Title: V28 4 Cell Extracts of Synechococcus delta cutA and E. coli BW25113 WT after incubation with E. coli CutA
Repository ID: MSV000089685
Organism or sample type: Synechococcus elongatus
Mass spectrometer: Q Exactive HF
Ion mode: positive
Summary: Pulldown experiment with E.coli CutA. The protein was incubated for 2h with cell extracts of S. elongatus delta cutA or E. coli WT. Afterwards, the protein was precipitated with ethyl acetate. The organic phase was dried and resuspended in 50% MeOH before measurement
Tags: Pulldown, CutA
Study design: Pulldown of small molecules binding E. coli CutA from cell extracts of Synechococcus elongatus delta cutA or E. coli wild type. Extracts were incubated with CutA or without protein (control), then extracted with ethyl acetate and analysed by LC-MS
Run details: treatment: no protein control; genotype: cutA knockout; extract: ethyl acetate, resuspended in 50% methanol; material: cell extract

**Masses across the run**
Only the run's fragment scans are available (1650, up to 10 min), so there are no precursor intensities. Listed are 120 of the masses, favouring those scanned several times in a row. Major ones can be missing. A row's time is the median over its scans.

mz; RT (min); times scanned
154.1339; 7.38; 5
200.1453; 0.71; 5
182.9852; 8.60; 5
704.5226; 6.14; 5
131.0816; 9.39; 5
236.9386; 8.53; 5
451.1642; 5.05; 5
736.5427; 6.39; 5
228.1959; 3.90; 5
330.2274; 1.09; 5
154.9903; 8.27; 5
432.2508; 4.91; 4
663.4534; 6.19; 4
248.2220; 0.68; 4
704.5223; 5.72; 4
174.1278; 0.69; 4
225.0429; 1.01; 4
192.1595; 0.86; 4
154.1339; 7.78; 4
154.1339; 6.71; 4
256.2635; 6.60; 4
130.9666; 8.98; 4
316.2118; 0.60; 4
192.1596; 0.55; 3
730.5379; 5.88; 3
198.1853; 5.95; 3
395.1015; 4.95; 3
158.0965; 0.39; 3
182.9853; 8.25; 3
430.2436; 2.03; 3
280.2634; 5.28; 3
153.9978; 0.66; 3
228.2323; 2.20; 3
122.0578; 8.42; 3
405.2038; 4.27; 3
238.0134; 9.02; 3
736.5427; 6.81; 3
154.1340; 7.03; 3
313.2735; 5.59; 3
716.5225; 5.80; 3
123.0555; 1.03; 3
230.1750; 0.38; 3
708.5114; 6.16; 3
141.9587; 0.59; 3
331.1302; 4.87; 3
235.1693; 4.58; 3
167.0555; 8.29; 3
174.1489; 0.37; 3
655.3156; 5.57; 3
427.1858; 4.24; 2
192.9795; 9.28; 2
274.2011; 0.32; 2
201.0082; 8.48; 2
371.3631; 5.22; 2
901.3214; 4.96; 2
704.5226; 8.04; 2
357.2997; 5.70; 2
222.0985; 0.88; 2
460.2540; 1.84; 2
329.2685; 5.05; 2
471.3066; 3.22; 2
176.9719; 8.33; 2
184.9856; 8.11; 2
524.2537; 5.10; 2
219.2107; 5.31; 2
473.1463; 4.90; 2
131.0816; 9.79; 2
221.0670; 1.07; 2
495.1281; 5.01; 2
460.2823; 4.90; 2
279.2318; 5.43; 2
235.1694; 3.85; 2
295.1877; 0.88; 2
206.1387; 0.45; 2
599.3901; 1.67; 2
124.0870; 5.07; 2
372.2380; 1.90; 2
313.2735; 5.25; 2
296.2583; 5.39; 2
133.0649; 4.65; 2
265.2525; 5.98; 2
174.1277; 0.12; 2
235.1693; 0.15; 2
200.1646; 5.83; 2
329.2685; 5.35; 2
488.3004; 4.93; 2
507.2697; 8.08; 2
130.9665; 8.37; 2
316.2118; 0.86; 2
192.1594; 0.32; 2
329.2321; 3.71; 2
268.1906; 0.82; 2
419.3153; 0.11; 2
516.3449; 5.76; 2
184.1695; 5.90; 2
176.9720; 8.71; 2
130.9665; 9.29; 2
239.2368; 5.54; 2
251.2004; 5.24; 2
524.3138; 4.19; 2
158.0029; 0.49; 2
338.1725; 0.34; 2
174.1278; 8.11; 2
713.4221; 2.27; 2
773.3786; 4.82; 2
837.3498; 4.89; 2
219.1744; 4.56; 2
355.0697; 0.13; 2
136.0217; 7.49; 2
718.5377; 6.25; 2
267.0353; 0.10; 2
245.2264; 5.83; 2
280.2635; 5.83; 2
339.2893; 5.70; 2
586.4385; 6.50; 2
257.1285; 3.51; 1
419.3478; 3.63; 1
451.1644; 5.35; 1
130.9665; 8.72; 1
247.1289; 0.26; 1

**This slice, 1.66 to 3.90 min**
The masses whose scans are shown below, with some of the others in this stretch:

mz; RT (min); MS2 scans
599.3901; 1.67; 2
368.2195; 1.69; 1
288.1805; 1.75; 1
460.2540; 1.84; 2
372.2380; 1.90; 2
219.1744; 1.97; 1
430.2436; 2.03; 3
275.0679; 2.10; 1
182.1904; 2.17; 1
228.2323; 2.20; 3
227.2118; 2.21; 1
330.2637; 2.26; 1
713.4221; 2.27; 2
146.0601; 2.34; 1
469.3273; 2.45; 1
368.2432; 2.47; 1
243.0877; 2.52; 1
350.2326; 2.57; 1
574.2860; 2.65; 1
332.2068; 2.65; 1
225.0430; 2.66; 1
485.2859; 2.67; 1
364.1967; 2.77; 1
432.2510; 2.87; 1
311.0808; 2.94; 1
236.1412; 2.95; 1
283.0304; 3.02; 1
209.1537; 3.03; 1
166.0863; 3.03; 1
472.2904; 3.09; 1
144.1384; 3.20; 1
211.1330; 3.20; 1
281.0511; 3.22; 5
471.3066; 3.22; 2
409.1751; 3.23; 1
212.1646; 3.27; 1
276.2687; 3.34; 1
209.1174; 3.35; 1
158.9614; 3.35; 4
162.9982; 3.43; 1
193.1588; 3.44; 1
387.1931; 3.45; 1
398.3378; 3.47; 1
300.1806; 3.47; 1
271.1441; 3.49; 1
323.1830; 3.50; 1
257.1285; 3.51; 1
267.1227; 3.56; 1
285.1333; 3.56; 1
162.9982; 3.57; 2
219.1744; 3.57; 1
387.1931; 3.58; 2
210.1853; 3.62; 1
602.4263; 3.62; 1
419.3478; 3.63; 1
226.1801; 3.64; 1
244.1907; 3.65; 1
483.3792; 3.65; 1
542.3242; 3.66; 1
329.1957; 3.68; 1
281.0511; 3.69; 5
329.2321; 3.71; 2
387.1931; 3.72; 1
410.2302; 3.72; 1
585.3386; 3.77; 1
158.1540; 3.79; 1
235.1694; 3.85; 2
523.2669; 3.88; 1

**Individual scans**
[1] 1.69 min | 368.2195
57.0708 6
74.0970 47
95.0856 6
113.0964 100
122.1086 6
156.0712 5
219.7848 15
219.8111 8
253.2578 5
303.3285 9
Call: Small ions: 113.0964 C7H13O+, 95.0856 C7H11+, 74.0970 C4H12N+. Tentative formulas, best first: C16H35NO6P+ 0.22. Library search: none.

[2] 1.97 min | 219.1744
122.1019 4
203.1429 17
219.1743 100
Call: The ion is C15H23O+. A better scan would help confirm this. (p = 0.97).
Assigned peaks:
203.1429 C14H19O+ loss of CH4
219.1743 precursor
Candidates, with the chance of each:
0.15 C=C1C=C(C(C)(C)C)C(=O)C(C(C)(C)C)=C1 as [M+H]+
0.10 3,5-Di-tert-butyl-4-hydroxybenzyl alcohol, CC(C)(C)c1cc(CO)cc(C(C)(C)C)c1O as [M+H-H2O]+
0.08 3,5-Di-tert-butylbenzaldehyde, CC(C)(C)c1cc(C=O)cc(C(C)(C)C)c1 as [M+H]+
0.67 something else

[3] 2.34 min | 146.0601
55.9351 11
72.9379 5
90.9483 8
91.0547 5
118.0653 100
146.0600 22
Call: The ion is C9H8NO+. (p = 0.96).
Assigned peaks:
91.0547 C7H7+ loss of C2HNO
118.0653 C8H8N+ loss of CO
146.0600 precursor

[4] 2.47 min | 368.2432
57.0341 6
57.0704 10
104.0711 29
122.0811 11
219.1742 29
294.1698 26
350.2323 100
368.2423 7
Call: The ion is C20H34NO5+.

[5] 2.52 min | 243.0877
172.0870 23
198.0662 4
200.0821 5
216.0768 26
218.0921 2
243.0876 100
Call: C12H10N4O2, seen as [M+H]+; assigned to lumichrome, Cc1cc2nc3[nH]c(=O)[nH]c(=O)c3nc2cc1C. (p = 0.95). Class: Pteridines and derivatives.
Assigned peaks:
172.0870 C10H10N3+ loss of C2HNO2
198.0662 C11H8N3O+ loss of CH3NO
200.0821 C11H10N3O+ loss of HNCO
216.0768 C11H10N3O2+ loss of HCN
243.0876 precursor
Candidates for C12H10N4O2 [M+H]+, with the chance of each:
0.95 lumichrome, Cc1cc2nc3[nH]c(=O)[nH]c(=O)c3nc2cc1C
0.05 something else

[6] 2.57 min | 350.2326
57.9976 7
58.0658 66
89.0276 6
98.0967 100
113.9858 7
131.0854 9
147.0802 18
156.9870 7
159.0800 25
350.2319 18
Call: The ion is C20H32NO4+. (p = 0.99).
Assigned peaks:
58.0658 C3H8N+
98.0967 C6H12N+
131.0854 C10H11+
147.0802 C10H11O+
159.0800 C11H11O+
350.2319 precursor

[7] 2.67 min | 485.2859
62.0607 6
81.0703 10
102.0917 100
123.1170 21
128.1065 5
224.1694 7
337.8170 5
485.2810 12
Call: Small ions: 123.1170 C9H15+, 102.0917 C5H12NO+, 81.0703 C6H9+, 62.0607 C2H8NO+. Formula: undetermined. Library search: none.

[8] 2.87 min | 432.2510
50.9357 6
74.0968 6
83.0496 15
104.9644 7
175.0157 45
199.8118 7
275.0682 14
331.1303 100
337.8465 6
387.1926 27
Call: Small ions: 83.0496 C5H7O+, 74.0968 C4H12N+. Formula: undetermined. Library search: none.

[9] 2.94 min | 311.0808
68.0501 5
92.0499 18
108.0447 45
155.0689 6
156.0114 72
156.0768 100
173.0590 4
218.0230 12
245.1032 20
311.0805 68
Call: Neutral formula C12H14N4O4S ([M+H]+); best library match Sulfadimethoxine, SMILES COc1cc(NS(=O)(=O)c2ccc(N)cc2)nc(OC)n1. Could also be Sulfadoxine (COc1ncnc(NS(=O)(=O)c2ccc(N)cc2)c1OC). Compound class: Benzenoids > Benzene and substituted derivatives.
Assigned peaks:
68.0501 C4H6N+
92.0499 C6H6N+
108.0447 C6H6NO+
156.0114 C6H6NO2S+
156.0768 C6H10N3O2+
218.0230 C6H8N3O4S+ loss of C6H7N
245.1032 C12H13N4O2+ loss of H2O2S
311.0805 precursor

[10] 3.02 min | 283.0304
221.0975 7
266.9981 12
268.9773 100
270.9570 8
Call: Likely inorganic or metal-containing ion. (p = 0.80)

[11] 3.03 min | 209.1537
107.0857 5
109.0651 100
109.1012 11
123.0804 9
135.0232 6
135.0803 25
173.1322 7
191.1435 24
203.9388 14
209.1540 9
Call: Likely formula C13H20O2 ([M+H]+, ion C13H21O2+). (p = 0.80).
Assigned peaks:
107.0857 C8H11+
109.0651 C7H9O+
109.1012 C8H13+
123.0804 C8H11O+ loss of C5H10O
135.0803 C9H11O+ loss of C4H10O
173.1322 C13H17+ loss of 2 H2O
191.1435 C13H19O+ loss of H2O
209.1540 precursor

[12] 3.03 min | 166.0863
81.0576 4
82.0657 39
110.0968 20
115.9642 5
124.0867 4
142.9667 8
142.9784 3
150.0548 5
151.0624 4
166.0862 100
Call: The ion is C9H12NO2+. (p = 1.00).
Assigned peaks:
82.0657 C5H8N+ loss of C4H4O2
110.0968 C7H12N+ loss of C2O2
150.0548 C8H8NO2+ loss of CH4
151.0624 C8H9NO2+•
166.0862 precursor

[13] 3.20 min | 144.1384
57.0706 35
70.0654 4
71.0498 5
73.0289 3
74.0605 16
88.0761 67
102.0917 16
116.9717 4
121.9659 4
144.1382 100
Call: Likely formula C8H17NO ([M+H]+, ion C8H18NO+). (p = 0.90).
Assigned peaks:
57.0706 C4H9+ loss of C4H9NO
70.0654 C4H8N+ loss of C4H10O
71.0498 C4H7O+ loss of C4H11N
74.0605 C3H8NO+ loss of C5H10
88.0761 C4H10NO+ loss of C4H8
102.0917 C5H12NO+ loss of C3H6
144.1382 precursor

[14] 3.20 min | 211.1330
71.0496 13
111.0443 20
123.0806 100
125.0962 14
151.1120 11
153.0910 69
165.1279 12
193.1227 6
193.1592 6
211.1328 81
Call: The ion is C12H19O3+. (p = 1.00).
Assigned peaks:
71.0496 C4H7O+
111.0443 C6H7O2+
123.0806 C8H11O+ loss of C4H8O2
125.0962 C8H13O+ loss of C4H6O2
151.1120 C10H15O+ loss of C2H4O2
153.0910 C9H13O2+ loss of C3H6O
165.1279 C11H17O+ loss of CH2O2
193.1227 C12H17O2+ loss of H2O
211.1328 precursor

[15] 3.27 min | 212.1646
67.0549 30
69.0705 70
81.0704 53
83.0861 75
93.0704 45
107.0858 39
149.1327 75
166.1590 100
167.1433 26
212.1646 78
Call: The ion is C12H22NO2+. (p = 1.00).
Assigned peaks:
67.0549 C5H7+
69.0705 C5H9+
81.0704 C6H9+
83.0861 C6H11+
93.0704 C7H9+
107.0858 C8H11+
149.1327 C11H17+ loss of CH5NO2
166.1590 C11H20N+ loss of CH2O2
167.1433 C11H19O+ loss of CH3NO
212.1646 precursor
Candidates, with the chance of each:
0.16 azacyclotridecane-2,13-dione, O=C1CCCCCCCCCCC(=O)N1 as [M+H]+
0.09 12-amino-12-oxododecanoic acid, NC(=O)CCCCCCCCCCC(=O)O as [M+H-H2O]+ (in silico)
0.75 something else

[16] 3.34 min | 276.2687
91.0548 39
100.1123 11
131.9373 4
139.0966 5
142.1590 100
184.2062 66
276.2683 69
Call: Tentatively Benzyl-tributylammonium, CCCC[N+](CCCC)(CCCC)Cc1ccccc1 (C19H34N, [M]+). (p = 0.59). Class: Benzene and substituted derivatives.
Assigned peaks:
91.0548 C7H7+
100.1123 C6H14N+
142.1590 C9H20N+
184.2062 C12H26N+ loss of C7H8
276.2683 precursor
Candidates for C19H34N [M]+, with the chance of each:
0.59 Benzyl-tributylammonium, CCCC[N+](CCCC)(CCCC)Cc1ccccc1
0.41 something else

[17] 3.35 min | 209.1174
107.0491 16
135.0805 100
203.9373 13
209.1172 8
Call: Likely formula C12H16O3 ([M+H]+, ion C12H17O3+). (p = 0.90).
Assigned peaks:
107.0491 C7H7O+
135.0805 C9H11O+ loss of C3H6O2
209.1172 precursor

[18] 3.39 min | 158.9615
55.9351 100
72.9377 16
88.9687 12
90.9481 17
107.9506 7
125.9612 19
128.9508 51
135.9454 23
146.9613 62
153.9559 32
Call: Likely salt cluster ion. (p = 0.80)

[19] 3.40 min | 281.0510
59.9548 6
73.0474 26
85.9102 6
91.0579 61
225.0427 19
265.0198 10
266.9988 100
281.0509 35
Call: Likely siloxane background ion. (p = 0.95)

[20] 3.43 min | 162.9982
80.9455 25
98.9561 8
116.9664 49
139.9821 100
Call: Likely inorganic or metal-containing ion. (p = 0.80)

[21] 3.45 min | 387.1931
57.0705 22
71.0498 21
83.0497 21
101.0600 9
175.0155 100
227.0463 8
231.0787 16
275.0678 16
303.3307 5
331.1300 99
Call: Best ion formula, uncertain: C21H27N2O5+. (p = 0.75).
Assigned peaks:
57.0705 C4H9+
71.0498 C4H7O+
83.0497 C5H7O+
101.0600 C5H9O2+
227.0463 C12H7N2O3+
275.0678 C13H11N2O5+
331.1300 C17H19N2O5+ loss of C4H8

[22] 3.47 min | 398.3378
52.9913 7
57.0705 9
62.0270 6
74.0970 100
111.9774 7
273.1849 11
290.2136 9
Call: Small ions: 74.0970 C4H12N+, 57.0705 C4H9+. Tentative formulas, best first: C22H44N3O3+ 0.34. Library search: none.

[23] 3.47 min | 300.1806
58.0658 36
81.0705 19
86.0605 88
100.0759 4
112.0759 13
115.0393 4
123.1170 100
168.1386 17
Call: The ion is C15H26NO5+. (p = 1.00).
Assigned peaks:
58.0658 C3H8N+
81.0705 C6H9+
86.0605 C4H8NO+
100.0759 C5H10NO+
112.0759 C6H10NO+
115.0393 C5H7O3+
123.1170 C9H15+
168.1386 C10H18NO+

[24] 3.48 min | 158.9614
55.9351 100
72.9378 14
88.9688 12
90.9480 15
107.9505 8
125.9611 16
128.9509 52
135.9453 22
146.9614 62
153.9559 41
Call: Likely salt cluster ion. (p = 0.80)

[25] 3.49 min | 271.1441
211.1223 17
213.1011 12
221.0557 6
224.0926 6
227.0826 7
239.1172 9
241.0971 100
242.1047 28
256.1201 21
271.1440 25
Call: Best ion formula, uncertain: C16H19N2O2+. The call may need more than this one scan. (p = 0.79).
Assigned peaks:
227.0826 C13H11N2O2+ loss of C3H8
241.0971 C14H13N2O2+ loss of C2H6
271.1440 precursor

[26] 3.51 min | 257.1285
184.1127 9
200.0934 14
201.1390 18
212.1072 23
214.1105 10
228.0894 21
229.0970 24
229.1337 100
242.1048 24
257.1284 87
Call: The ion is C15H17N2O2+. (p = 1.00).
Assigned peaks:
184.1127 C13H14N+ loss of C2H3NO2
201.1390 C13H17N2+ loss of C2O2
212.1072 C14H14NO+ loss of CH3NO
214.1105 C13H14N2O+•
228.0894 C13H12N2O2+•
229.0970 C13H13N2O2+ loss of C2H4
229.1337 C14H17N2O+ loss of CO
257.1284 precursor

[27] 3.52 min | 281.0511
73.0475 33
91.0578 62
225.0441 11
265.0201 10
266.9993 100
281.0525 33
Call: Likely siloxane background ion. (p = 0.95)

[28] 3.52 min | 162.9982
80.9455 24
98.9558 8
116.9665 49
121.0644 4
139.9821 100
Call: Likely inorganic or metal-containing ion. (p = 0.80)

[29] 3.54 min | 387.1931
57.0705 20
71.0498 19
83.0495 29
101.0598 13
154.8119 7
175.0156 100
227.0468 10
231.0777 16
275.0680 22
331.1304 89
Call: Best ion formula, uncertain: C21H27N2O5+. (p = 0.75).
Assigned peaks:
57.0705 C4H9+
71.0498 C4H7O+
83.0495 C5H7O+
101.0598 C5H9O2+
227.0468 C12H7N2O3+
231.0777 C12H11N2O3+
275.0680 C13H11N2O5+
331.1304 C17H19N2O5+ loss of C4H8

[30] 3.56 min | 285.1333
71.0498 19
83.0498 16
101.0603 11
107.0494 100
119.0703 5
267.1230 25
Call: Likely formula C14H20O6 ([M+H]+, ion C14H21O6+). (p = 1.00). Class: Fatty Acyls.
Assigned peaks:
71.0498 C4H7O+
83.0498 C5H7O+
101.0603 C5H9O2+
107.0494 C7H7O+
119.0703 C5H11O3+
267.1230 C14H19O5+ loss of H2O
Candidates for C14H20O6 [M+H]+, with the chance of each:
0.18 O=C(CCc1ccc(O)cc1)OCC(CO)(CO)CO (in silico)
0.82 something else

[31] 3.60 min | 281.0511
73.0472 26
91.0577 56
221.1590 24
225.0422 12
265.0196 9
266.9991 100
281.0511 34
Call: Likely siloxane background ion. (p = 0.95)

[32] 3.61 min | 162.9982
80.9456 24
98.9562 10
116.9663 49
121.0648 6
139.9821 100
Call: Likely inorganic or metal-containing ion. (p = 0.80)

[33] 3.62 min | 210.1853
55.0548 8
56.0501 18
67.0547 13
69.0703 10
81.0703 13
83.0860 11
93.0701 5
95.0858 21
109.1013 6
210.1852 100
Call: The ion is C13H24NO+. (p = 0.99).
Assigned peaks:
55.0548 C4H7+
56.0501 C3H6N+
67.0547 C5H7+
69.0703 C5H9+
81.0703 C6H9+
83.0860 C6H11+
93.0701 C7H9+
95.0858 C7H11+
109.1013 C8H13+
210.1852 precursor

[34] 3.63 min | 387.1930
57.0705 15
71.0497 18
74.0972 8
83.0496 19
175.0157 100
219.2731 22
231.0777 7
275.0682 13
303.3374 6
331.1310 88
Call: Best ion formula, uncertain: C21H27N2O5+. (p = 0.75).
Assigned peaks:
57.0705 C4H9+
71.0497 C4H7O+
74.0972 C4H12N+
83.0496 C5H7O+
231.0777 C12H11N2O3+
331.1310 C17H19N2O5+ loss of C4H8

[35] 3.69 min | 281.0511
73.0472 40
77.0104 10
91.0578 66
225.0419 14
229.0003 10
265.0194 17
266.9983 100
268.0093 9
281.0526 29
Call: Likely siloxane background ion. (p = 0.95)

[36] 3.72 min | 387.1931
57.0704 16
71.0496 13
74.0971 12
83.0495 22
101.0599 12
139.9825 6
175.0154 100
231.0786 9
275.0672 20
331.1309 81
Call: Best ion formula, uncertain: C21H27N2O5+. (p = 0.75).
Assigned peaks:
57.0704 C4H9+
71.0496 C4H7O+
74.0971 C4H12N+
83.0495 C5H7O+
101.0599 C5H9O2+
275.0672 C13H11N2O5+
331.1309 C17H19N2O5+ loss of C4H8

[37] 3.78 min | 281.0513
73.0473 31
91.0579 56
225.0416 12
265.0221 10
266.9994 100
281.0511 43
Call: Likely siloxane background ion. (p = 0.95)

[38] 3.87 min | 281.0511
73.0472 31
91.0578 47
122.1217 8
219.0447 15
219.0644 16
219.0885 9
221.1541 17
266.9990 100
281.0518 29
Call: Likely siloxane background ion. (p = 0.95)

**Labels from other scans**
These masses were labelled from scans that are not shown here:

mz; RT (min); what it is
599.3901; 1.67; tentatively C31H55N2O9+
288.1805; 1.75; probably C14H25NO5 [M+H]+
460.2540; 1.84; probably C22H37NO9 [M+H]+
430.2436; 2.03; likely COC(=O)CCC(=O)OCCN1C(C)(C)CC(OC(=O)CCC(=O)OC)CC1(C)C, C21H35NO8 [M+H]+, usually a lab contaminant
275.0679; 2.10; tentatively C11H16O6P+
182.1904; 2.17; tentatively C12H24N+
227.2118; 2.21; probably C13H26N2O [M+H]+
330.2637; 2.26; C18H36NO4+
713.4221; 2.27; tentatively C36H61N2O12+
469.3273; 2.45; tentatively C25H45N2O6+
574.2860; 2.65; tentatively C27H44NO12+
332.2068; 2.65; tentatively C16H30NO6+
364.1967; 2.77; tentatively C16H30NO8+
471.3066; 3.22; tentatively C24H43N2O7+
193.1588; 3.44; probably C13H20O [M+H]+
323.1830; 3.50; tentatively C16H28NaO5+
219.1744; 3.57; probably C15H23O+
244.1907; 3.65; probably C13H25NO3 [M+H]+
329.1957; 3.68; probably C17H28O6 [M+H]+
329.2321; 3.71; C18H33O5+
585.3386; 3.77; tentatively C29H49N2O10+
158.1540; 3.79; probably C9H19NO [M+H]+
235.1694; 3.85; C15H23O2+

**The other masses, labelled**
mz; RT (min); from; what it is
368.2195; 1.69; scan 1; no label
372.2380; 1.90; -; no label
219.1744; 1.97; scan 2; probably C15H23O+
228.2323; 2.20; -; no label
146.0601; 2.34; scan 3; C9H8NO+
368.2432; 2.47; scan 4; probably C20H34NO5+
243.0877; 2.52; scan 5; lumichrome, C12H10N4O2 [M+H]+
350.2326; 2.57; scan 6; C20H32NO4+
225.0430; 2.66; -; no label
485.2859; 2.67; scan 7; no label
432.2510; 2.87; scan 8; no label
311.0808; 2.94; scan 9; putatively Sulfadimethoxine or an isomer, C12H14N4O4S [M+H]+, often an added standard
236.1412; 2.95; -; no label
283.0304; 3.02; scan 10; probably an inorganic or metal-containing ion
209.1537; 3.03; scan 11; probably C13H20O2 [M+H]+
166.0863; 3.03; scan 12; C9H12NO2+
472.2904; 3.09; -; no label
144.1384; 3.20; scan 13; probably C8H17NO [M+H]+
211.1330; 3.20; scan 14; C12H19O3+
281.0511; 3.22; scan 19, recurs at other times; probably a siloxane background ion (perhaps background, or a peak's tail)
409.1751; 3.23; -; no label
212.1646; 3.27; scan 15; C12H22NO2+
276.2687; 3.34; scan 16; tentatively Benzyl-tributylammonium, C19H34N [M]+, usually a lab contaminant
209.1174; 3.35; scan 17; probably C12H16O3 [M+H]+
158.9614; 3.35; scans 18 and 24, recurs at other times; probably a salt cluster ion (perhaps background, or a peak's tail)
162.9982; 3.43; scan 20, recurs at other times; probably an inorganic or metal-containing ion (perhaps background, or a peak's tail)
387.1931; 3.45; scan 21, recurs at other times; tentatively C21H27N2O5+ (perhaps background, or a peak's tail)
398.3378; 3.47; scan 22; no label
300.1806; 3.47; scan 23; C15H26NO5+
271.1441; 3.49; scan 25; tentatively C16H19N2O2+
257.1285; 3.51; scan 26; C15H17N2O2+
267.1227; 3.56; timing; probably [M+H-H2O]+ of the molecule that gives 285.1333 (C14H20O6)
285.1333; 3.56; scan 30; probably C14H20O6 [M+H]+
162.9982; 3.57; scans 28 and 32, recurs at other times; probably an inorganic or metal-containing ion (perhaps background, or a peak's tail)
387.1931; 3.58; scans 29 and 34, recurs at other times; tentatively C21H27N2O5+ (perhaps background, or a peak's tail)
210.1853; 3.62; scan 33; C13H24NO+
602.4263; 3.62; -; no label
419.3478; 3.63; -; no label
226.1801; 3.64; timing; probably [M+H-H2O]+ of the molecule that gives 244.1907 (C13H25NO3)
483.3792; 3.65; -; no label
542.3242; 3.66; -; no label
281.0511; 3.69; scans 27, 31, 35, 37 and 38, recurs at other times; probably a siloxane background ion (perhaps background, or a peak's tail)
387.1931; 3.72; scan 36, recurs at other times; tentatively C21H27N2O5+ (perhaps background, or a peak's tail)
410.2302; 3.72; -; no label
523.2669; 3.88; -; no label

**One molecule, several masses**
- At 3.56 min, 2 masses probably come from one molecule, C14H20O6: 285.1333 [M+H]+ and 267.1227 [M+H-H2O]+.
- At 3.65 min, 2 masses probably come from one molecule, C13H25NO3: 244.1907 [M+H]+ and 226.1801 [M+H-H2O]+.